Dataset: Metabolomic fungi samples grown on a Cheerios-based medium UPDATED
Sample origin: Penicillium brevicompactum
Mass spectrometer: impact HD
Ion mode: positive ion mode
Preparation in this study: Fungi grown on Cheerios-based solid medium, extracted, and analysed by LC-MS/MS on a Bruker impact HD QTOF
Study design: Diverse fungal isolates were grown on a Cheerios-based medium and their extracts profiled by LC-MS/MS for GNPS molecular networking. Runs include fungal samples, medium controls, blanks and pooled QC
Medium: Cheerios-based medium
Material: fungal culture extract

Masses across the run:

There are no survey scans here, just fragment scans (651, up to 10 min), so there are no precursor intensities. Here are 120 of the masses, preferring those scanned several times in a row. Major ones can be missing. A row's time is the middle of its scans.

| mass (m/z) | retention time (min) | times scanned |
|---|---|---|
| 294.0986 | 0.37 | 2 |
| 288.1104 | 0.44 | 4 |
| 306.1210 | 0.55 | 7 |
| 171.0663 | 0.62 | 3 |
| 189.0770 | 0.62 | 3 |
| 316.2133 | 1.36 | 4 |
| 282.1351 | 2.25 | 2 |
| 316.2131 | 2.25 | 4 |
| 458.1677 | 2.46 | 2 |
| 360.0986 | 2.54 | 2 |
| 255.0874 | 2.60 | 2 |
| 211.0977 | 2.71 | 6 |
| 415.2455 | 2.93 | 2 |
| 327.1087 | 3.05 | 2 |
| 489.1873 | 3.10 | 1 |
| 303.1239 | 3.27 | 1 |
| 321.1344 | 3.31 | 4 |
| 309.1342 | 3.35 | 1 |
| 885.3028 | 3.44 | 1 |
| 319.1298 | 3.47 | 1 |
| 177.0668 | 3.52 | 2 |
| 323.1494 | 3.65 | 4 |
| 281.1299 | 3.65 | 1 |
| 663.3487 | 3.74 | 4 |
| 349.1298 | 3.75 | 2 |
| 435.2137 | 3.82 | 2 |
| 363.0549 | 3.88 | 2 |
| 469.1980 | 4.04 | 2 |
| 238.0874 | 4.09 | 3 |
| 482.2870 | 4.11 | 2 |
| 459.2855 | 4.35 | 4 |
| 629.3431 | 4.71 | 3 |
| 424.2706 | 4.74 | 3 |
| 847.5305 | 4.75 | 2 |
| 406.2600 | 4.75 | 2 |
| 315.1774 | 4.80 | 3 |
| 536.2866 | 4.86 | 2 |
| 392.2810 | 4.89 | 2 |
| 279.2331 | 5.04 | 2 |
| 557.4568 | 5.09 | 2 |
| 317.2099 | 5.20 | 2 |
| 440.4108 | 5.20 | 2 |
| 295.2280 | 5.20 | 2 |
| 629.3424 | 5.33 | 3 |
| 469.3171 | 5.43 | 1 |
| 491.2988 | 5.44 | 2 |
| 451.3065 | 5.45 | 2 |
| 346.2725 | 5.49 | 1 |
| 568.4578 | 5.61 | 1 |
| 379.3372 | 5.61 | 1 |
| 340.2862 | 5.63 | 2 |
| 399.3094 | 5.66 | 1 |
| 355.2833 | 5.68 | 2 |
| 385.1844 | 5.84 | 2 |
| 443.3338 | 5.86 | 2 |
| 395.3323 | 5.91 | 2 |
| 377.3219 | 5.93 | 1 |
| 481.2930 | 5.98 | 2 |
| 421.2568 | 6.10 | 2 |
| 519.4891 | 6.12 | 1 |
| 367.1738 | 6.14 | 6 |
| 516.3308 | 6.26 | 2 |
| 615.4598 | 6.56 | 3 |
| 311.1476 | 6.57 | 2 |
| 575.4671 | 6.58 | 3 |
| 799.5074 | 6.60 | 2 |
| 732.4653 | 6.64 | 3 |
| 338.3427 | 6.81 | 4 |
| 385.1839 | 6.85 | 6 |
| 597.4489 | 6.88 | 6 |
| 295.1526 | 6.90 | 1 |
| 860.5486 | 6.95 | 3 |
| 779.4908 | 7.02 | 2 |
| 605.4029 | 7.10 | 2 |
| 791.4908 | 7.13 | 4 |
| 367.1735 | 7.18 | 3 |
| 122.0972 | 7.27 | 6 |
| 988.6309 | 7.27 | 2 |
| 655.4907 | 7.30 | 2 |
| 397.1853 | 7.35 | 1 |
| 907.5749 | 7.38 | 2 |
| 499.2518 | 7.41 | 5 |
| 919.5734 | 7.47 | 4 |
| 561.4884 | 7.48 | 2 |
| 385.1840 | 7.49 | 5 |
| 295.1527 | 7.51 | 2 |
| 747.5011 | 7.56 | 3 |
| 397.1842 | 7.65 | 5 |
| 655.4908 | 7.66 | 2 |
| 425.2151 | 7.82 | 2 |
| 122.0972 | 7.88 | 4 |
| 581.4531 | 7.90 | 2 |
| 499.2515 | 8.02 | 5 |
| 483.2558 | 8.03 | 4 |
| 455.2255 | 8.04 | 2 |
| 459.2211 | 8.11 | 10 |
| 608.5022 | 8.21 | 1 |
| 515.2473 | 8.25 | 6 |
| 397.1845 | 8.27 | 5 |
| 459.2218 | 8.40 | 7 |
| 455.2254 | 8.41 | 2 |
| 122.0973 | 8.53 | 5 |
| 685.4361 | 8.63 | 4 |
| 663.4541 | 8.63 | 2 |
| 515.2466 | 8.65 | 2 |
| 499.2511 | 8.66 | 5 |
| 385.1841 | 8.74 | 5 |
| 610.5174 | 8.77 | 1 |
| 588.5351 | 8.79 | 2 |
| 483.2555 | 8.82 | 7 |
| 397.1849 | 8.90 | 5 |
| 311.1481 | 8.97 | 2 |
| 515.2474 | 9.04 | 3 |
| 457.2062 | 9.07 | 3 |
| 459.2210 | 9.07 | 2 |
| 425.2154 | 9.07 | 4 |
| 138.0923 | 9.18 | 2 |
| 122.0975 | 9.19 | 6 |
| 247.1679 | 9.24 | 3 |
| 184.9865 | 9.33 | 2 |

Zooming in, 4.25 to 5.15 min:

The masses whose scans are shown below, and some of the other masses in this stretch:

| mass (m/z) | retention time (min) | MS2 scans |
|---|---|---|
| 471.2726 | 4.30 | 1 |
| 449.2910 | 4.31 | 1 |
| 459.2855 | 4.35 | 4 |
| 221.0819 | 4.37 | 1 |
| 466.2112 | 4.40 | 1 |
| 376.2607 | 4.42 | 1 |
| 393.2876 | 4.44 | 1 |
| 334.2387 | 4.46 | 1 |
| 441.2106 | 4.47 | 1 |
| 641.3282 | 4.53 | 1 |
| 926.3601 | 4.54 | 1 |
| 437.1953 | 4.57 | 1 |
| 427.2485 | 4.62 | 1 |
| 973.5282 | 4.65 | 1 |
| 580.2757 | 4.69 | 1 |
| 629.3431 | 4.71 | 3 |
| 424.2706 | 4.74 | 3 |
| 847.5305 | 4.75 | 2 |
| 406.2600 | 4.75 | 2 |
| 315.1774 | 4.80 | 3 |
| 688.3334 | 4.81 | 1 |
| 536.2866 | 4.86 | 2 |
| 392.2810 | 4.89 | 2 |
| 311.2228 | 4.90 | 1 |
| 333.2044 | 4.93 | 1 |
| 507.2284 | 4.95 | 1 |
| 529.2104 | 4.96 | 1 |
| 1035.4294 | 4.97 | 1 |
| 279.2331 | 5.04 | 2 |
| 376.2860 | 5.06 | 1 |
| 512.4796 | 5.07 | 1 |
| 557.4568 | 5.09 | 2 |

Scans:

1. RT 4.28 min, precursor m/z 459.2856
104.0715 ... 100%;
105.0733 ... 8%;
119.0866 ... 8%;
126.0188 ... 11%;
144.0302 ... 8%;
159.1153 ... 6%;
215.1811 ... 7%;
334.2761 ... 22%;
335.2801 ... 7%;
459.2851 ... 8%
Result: Small ions: 119.0866 C9H11+, 104.0715 C4H10NO2+. Formula: undetermined. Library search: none.

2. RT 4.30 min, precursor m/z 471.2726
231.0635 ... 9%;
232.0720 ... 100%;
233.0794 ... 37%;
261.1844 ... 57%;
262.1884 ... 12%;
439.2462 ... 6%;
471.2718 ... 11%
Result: Fragments: 439.2462 C25H36NaO5+, 261.1844 C15H26NaO2+, 233.0794 C11H14NaO4+, 231.0635 C11H12NaO4+. Ion C26H40NaO6+, likely [M+Na]+ of C26H40O6; structure open. Confidence 0.98. Class: Prenol lipids.

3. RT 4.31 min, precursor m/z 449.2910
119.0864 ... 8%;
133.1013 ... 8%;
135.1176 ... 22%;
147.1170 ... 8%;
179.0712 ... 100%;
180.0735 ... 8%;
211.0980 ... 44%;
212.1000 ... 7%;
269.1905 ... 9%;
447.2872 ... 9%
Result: Elutes with scan 2, and together they fit one molecule, C26H40O6, as [M+Na]+ there and [M+H]+ here. Assigned ions: 269.1905 C19H25O+, 211.0980 C11H15O4+, 179.0712 C10H11O3+, 147.1170 C11H15+, 135.1176 C10H15+, 119.0864 C9H11+. [M+H]+ of C26H40O6; best candidate, uncertain: COC(=O)C1=C(C)C(C)(CC=C(C)CCC=C(C)CCC(O)C(C)(C)O)C(O)=C(C)C1=O. Confidence 0.59. Class: Prenol lipids.
Possible structures for C26H40O6 [M+H]+ (probability): COC(=O)C1=C(C)C(C)(CC=C(C)CCC=C(C)CCC(O)C(C)(C)O)C(O)=C(C)C1=O, p=0.59 | COC(=O)C1=C(C)C(C)(CC=C(C)CCC2C(C)(O)CCC(O)C2(C)C)C(=O)C(C)=C1O, p=0.07 | something else, p=0.34

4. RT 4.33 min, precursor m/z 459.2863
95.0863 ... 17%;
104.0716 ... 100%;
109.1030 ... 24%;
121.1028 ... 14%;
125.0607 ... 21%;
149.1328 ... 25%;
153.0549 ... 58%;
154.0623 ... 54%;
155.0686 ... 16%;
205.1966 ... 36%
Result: Small ions: 121.1028 C9H13+, 109.1030 C8H13+, 104.0716 C4H10NO2+, 95.0863 C7H11+. Formula: undetermined. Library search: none.

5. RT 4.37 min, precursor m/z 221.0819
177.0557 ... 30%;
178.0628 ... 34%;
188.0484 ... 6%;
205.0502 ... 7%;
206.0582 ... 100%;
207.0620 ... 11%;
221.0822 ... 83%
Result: Fragments: 205.0502 C11H9O4+, 177.0557 C10H9O3+. Formula C12H12O4, ion [M+H]+. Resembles Eugenitin (COc1cc2oc(C)cc(=O)c2c(O)c1C) but not peak for peak; possibly an isomer. Belongs to Benzopyrans.

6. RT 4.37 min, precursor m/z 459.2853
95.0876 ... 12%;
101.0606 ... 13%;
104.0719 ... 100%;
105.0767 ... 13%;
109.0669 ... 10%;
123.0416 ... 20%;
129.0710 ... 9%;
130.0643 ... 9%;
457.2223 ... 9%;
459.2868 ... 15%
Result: Small ions: 129.0710 C10H9+, 104.0719 C4H10NO2+. Formula: undetermined. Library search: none.

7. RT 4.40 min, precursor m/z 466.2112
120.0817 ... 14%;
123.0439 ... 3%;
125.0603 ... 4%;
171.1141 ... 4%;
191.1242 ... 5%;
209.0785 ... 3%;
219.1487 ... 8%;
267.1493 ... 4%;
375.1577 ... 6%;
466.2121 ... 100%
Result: Tentatively Puberulin, C=CC(C)(C)C12CC3C(=O)NC(Cc4ccccc4)C(=O)N3C1N(C(C)=O)c1ccccc12 or a related isomer (C27H29N3O3, [M+Na]+). This ion alone may not settle the call. Confidence 0.55.

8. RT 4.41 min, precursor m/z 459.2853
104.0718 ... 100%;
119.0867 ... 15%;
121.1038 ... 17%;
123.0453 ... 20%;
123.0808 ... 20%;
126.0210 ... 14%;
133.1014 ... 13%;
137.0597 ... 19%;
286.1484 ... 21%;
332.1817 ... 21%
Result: Small ions: 119.0867 C9H11+, 104.0718 C4H10NO2+. Formula: undetermined. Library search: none.

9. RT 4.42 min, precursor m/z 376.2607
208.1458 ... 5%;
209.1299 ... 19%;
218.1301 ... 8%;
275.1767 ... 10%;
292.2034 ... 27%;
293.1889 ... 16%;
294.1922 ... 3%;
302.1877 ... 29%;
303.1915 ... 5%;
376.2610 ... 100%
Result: Assigned ions: 302.1877 C17H24N3O2+, 292.2034 C16H26N3O2+. Likely CC(C)(C)C(=O)Nc1cc(NC(=O)C(C)(C)C)cc(NC(=O)C(C)(C)C)c1 (C21H33N3O3, [M+H]+). Confidence 0.71. Class: Benzene and substituted derivatives.
Possible structures for C21H33N3O3 [M+H]+ (probability): CC(C)(C)C(=O)Nc1cc(NC(=O)C(C)(C)C)cc(NC(=O)C(C)(C)C)c1, p=0.71 | something else, p=0.29

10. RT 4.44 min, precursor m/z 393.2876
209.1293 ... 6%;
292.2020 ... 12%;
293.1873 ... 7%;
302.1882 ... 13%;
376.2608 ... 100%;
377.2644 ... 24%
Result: Elutes with scan 9, and together they fit one molecule, C21H33N3O3, as [M+H]+ there and [M+NH4]+ here. Precursor loses NH3 to 376.2608. Fragments: 376.2608 C21H34N3O3+, 293.1873 C16H25N2O3+, 292.2020 C16H26N3O2+, 209.1293 C11H17N2O2+. [M+NH4]+ of C21H33N3O3; best candidate, uncertain: CC(C)(C)C(=O)Nc1cc(NC(=O)C(C)(C)C)cc(NC(=O)C(C)(C)C)c1. Confidence 0.67. Class: Benzene and substituted derivatives.
Possible structures for C21H33N3O3 [M+NH4]+ (probability): CC(C)(C)C(=O)Nc1cc(NC(=O)C(C)(C)C)cc(NC(=O)C(C)(C)C)c1, p=0.67 | N-[3,5-bis(2-methylbutanoylamino)phenyl]-2-methylbutanamide, CCC(C)C(=O)Nc1cc(NC(=O)C(C)CC)cc(NC(=O)C(C)CC)c1, p=0.05 | something else, p=0.28

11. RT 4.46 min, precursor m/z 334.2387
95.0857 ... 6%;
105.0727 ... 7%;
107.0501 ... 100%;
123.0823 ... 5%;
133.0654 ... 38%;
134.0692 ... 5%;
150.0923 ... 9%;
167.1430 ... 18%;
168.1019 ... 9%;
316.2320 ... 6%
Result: Assigned ions: 133.0654 C9H9O+, 107.0501 C7H7O+. The ion is C20H32NO3+. Confidence 0.96.

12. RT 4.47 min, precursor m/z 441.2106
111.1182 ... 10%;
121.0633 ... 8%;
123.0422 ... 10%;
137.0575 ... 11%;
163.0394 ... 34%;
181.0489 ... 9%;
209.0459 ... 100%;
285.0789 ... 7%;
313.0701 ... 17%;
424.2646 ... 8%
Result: Small ions: 111.1182 C8H15+. Formula: undetermined. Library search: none.

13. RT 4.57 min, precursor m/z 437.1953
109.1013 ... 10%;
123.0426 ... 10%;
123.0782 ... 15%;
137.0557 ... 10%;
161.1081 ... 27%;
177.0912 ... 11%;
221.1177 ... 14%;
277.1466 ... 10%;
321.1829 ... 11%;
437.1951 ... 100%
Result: Ion formula probably C24H30NaO6+. A better scan would help confirm this. Confidence 0.81.

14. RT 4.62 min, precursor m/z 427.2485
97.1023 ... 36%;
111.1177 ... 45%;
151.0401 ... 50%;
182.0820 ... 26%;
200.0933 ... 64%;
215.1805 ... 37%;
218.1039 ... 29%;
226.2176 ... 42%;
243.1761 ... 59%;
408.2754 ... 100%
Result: Ion formula probably C26H35O5+. A better scan would help confirm this. Confidence 0.89.

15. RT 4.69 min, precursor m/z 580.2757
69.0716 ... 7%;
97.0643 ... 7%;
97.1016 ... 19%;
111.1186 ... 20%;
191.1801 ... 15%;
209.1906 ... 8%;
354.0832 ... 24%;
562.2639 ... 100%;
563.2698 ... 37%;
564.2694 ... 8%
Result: Precursor loses H2O to 562.2639. Small ions: 111.1186 C8H15+, 97.1016 C7H13+. Formula: undetermined. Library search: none.

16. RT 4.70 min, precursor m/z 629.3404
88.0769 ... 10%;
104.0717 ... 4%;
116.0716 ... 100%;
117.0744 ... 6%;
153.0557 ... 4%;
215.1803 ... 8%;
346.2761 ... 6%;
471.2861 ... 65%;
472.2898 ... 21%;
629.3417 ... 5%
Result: Small ions: 116.0716 C5H10NO2+, 88.0769 C4H10NO+. Formula: undetermined. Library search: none.

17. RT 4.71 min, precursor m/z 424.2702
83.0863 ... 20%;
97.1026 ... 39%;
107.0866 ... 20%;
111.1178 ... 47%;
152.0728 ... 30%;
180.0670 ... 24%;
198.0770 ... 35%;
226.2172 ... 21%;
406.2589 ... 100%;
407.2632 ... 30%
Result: Peaks explained: 406.2589 C23H36NO5+, 111.1178 C8H15+, 97.1026 C7H13+. The ion is C23H38NO6+. Confidence 0.98.

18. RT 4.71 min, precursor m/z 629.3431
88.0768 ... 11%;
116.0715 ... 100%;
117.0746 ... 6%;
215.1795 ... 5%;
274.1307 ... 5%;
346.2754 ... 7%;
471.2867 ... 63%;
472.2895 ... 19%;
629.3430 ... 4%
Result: Small ions: 116.0715 C5H10NO2+, 88.0768 C4H10NO+. Formula: undetermined. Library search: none.

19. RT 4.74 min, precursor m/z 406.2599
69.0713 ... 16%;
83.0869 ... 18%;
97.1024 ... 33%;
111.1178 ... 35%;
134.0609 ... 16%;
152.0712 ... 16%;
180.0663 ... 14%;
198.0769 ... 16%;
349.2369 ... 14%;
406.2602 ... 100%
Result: Assigned product ions: 152.0712 C8H10NO2+, 111.1178 C8H15+, 97.1024 C7H13+, 83.0869 C6H11+. The ion is C23H36NO5+. Confidence 0.99.

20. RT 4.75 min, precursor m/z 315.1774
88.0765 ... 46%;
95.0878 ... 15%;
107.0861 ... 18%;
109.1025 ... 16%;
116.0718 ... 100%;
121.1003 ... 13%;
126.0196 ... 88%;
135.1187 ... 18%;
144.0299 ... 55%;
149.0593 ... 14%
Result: Small ions: 135.1187 C10H15+, 109.1025 C8H13+, 107.0861 C8H11+, 88.0765 C4H10NO+. Formula: undetermined. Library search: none.

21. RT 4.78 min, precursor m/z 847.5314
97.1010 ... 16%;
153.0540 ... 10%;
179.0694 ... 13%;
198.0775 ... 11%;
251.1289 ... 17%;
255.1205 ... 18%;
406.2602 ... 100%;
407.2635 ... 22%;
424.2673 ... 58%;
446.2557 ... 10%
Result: The ion at 424.2673 would be the monomer if this is a proton-bound dimer. Small ions: 97.1010 C7H13+. Formula: undetermined. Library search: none.

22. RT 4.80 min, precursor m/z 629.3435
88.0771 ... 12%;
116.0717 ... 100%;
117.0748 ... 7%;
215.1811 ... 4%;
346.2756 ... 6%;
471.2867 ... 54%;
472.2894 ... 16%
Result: Small ions: 116.0717 C5H10NO2+, 88.0771 C4H10NO+. Formula: undetermined. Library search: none.

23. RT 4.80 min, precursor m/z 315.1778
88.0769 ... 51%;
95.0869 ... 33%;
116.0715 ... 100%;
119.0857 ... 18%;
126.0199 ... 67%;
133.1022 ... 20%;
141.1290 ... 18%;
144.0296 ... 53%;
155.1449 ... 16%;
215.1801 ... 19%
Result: Small ions: 141.1290 C9H17O+, 133.1022 C10H13+, 116.0715 C5H10NO2+, 95.0869 C7H11+, 88.0769 C4H10NO+. Formula: undetermined. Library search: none.

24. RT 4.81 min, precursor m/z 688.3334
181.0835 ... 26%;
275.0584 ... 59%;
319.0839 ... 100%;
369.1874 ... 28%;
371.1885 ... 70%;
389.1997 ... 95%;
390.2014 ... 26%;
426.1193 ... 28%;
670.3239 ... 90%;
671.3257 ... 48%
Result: Precursor loses H2O to 670.3239. Formula: undetermined. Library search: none.

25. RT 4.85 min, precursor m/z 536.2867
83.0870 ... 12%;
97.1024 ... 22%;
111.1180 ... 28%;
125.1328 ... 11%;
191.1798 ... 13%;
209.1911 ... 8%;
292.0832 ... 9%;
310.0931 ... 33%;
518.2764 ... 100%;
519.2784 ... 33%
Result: Precursor loses H2O to 518.2764. Small ions: 125.1328 C9H17+, 111.1180 C8H15+, 97.1024 C7H13+, 83.0870 C6H11+. Formula: undetermined. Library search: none.

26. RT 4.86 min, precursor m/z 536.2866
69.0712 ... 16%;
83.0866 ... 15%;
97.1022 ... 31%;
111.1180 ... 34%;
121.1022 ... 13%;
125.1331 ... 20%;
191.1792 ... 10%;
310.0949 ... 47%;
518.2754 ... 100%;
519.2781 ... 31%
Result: Precursor loses H2O to 518.2754. Small ions: 125.1331 C9H17+, 111.1180 C8H15+, 97.1022 C7H13+, 83.0866 C6H11+, 69.0712 C5H9+. Formula: undetermined. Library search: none.

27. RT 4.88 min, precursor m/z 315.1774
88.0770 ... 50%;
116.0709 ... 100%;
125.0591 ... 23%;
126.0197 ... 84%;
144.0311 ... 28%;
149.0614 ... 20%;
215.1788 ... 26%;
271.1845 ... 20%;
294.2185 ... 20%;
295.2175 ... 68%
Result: Small ions: 116.0709 C5H10NO2+, 88.0770 C4H10NO+. Formula: undetermined. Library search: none.

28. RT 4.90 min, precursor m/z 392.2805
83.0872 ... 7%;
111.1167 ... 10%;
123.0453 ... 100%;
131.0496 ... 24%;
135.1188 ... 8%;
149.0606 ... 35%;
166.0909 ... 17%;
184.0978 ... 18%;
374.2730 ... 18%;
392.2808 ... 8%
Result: Fragments: 374.2730 C23H36NO3+, 184.0978 C9H14NO3+, 149.0606 C9H9O2+, 131.0496 C9H7O+. The ion is C23H38NO4+. Confidence 0.94.

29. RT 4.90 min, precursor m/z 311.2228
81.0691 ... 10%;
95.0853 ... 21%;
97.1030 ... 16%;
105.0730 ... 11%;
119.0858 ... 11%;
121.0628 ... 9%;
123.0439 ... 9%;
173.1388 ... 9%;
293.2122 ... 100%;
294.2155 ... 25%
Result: Peaks explained: 293.2122 C18H29O3+, 119.0858 C9H11+, 97.1030 C7H13+, 95.0853 C7H11+. The ion is C18H31O4+. Confidence 0.97.

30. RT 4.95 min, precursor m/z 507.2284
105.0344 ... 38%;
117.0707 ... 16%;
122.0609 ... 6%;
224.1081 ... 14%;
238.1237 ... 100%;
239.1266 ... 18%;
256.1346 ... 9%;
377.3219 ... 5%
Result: Peaks explained: 238.1237 C16H16NO+, 224.1081 C15H14NO+, 117.0707 C9H9+, 105.0344 C7H5O+. Asperphenamate, C32H30N2O4, [M+H]+, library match (level 2). SMILES O=C(NC(COC(=O)C(Cc1ccccc1)NC(=O)c1ccccc1)Cc1ccccc1)c1ccccc1. Belongs to Organic acids and derivatives > Carboxylic acids and derivatives.

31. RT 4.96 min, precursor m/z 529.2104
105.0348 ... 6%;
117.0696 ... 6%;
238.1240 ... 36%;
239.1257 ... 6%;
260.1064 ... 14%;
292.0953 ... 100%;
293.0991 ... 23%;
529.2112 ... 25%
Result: Elutes with scan 30, and the two masses fit one molecule, C32H30N2O4, as [M+H]+ there and [M+Na]+ here. Assigned ions: 292.0953 C16H15NNaO3+, 260.1064 C16H15NNaO+, 238.1240 C16H16NO+. Formula C32H30N2O4, ion [M+Na]+. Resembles Asperphenamate (O=C(NC(COC(=O)C(Cc1ccccc1)NC(=O)c1ccccc1)Cc1ccccc1)c1ccccc1) but not peak for peak; possibly an isomer. (Organic acids and derivatives / Carboxylic acids and derivatives)

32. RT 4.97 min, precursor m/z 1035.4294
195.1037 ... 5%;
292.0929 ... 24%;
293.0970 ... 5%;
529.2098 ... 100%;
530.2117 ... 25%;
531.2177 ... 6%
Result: Comes out with scan 30, and the two masses fit one molecule, C32H30N2O4, as [M+H]+ there and [2M+Na]+ here. That would make the ion C64H60N4NaO8+.

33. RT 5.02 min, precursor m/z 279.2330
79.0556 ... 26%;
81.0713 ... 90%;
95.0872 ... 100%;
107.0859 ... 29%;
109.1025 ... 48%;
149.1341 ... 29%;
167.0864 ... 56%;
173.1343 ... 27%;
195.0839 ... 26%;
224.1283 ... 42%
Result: Fragments: 109.1025 C8H13+, 95.0872 C7H11+, 81.0713 C6H9+. The ion is C18H31O2+. Confidence 1.00.

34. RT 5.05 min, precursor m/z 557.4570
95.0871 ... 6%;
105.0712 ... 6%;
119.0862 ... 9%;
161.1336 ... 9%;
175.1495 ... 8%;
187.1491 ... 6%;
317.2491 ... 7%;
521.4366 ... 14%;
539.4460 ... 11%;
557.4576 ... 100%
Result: Precursor loses H2O to 539.4460, 2 H2O to 521.4366. Peaks explained: 539.4460 C36H59O3+, 521.4366 C36H57O2+, 161.1336 C12H17+, 119.0862 C9H11+. Ion formula probably C36H61O4+. Confidence 0.81.

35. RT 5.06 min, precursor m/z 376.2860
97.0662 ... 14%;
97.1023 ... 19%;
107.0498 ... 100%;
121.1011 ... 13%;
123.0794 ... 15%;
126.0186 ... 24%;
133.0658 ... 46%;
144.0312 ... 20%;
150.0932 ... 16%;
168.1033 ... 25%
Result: Assigned ions: 133.0658 C9H9O+, 107.0498 C7H7O+. The ion is C23H38NO3+. Confidence 0.98.

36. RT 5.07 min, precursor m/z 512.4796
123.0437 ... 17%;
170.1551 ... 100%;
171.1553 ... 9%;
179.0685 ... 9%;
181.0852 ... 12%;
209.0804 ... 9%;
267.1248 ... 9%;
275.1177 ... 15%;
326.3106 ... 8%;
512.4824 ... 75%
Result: Candidate ion formulas, none certain: C30H62N3O3+ 0.19. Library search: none.

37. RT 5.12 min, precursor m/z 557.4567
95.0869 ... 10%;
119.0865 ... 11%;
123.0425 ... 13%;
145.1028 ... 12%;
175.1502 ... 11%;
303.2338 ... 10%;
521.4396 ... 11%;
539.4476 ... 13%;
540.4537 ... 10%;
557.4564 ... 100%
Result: Precursor loses H2O to 539.4476, 2 H2O to 521.4396. Ion formula probably C36H61O4+. A better scan would help confirm this. Confidence 0.78.

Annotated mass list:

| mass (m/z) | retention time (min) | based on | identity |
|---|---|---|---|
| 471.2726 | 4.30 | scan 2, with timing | probably [M+Na]+ of the molecule that gives 449.2910 (C26H40O6) |
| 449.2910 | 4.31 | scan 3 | tentatively COC(=O)C1=C(C)C(C)(CC=C(C)CCC=C(C)CCC(O)C(C)(C)O)C(O)=C(C)C1=O, C26H40O6 [M+H]+ |
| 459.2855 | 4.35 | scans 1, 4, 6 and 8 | unassigned |
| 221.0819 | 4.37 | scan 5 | tentatively Eugenitin or an isomer, C12H12O4 [M+H]+ |
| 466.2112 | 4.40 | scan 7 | tentatively Puberulin or an isomer, C27H29N3O3 [M+Na]+ |
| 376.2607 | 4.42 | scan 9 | likely CC(C)(C)C(=O)Nc1cc(NC(=O)C(C)(C)C)cc(NC(=O)C(C)(C)C)c1, C21H33N3O3 [M+H]+, usually a lab contaminant |
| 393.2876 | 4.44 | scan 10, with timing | probably [M+NH4]+ of the molecule that gives 376.2607 (C21H33N3O3), usually a lab contaminant |
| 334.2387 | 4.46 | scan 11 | C20H32NO3+ |
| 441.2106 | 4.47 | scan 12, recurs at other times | unassigned (perhaps background, or a peak's tail) |
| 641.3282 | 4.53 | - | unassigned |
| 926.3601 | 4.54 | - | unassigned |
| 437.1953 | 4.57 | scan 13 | tentatively C24H30NaO6+ |
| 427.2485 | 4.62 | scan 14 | tentatively C26H35O5+ |
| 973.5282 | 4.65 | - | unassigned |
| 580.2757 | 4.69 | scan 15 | unassigned |
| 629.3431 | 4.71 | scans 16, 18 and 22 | unassigned |
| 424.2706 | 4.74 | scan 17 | C23H38NO6+ |
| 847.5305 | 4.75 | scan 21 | unassigned |
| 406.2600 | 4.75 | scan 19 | C23H36NO5+ |
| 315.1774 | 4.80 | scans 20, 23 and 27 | unassigned |
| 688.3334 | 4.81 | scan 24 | unassigned |
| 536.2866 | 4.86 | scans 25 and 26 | unassigned |
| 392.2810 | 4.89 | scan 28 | C23H38NO4+ |
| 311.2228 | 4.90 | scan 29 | C18H31O4+ |
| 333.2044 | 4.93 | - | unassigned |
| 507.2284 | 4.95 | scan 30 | putatively Asperphenamate, C32H30N2O4 [M+H]+ |
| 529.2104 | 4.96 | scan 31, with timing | probably [M+Na]+ of the molecule that gives 507.2284 (putatively Asperphenamate) |
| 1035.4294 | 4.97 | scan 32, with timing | probably [2M+Na]+ of the molecule that gives 507.2284 (putatively Asperphenamate) |
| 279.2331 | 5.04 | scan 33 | C18H31O2+ |
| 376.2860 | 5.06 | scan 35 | C23H38NO3+ |
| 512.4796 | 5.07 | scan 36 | unassigned |
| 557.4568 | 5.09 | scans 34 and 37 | tentatively C36H61O4+ |

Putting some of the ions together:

- At 4.31 min, 2 masses probably come from one molecule, tentatively COC(=O)C1=C(C)C(C)(CC=C(C)CCC=C(C)CCC(O)C(C)(C)O)C(O)=C(C)C1=O (C26H40O6): 449.2910 [M+H]+ and 471.2726 [M+Na]+.
- At 4.42 min, 2 masses probably come from one molecule, likely CC(C)(C)C(=O)Nc1cc(NC(=O)C(C)(C)C)cc(NC(=O)C(C)(C)C)c1 (C21H33N3O3), usually a lab contaminant: 376.2607 [M+H]+ and 393.2876 [M+NH4]+.
- At 4.95 min, 3 masses probably come from one molecule, putatively Asperphenamate (C32H30N2O4): 507.2284 [M+H]+, 529.2104 [M+Na]+ and 1035.4294 [2M+Na]+.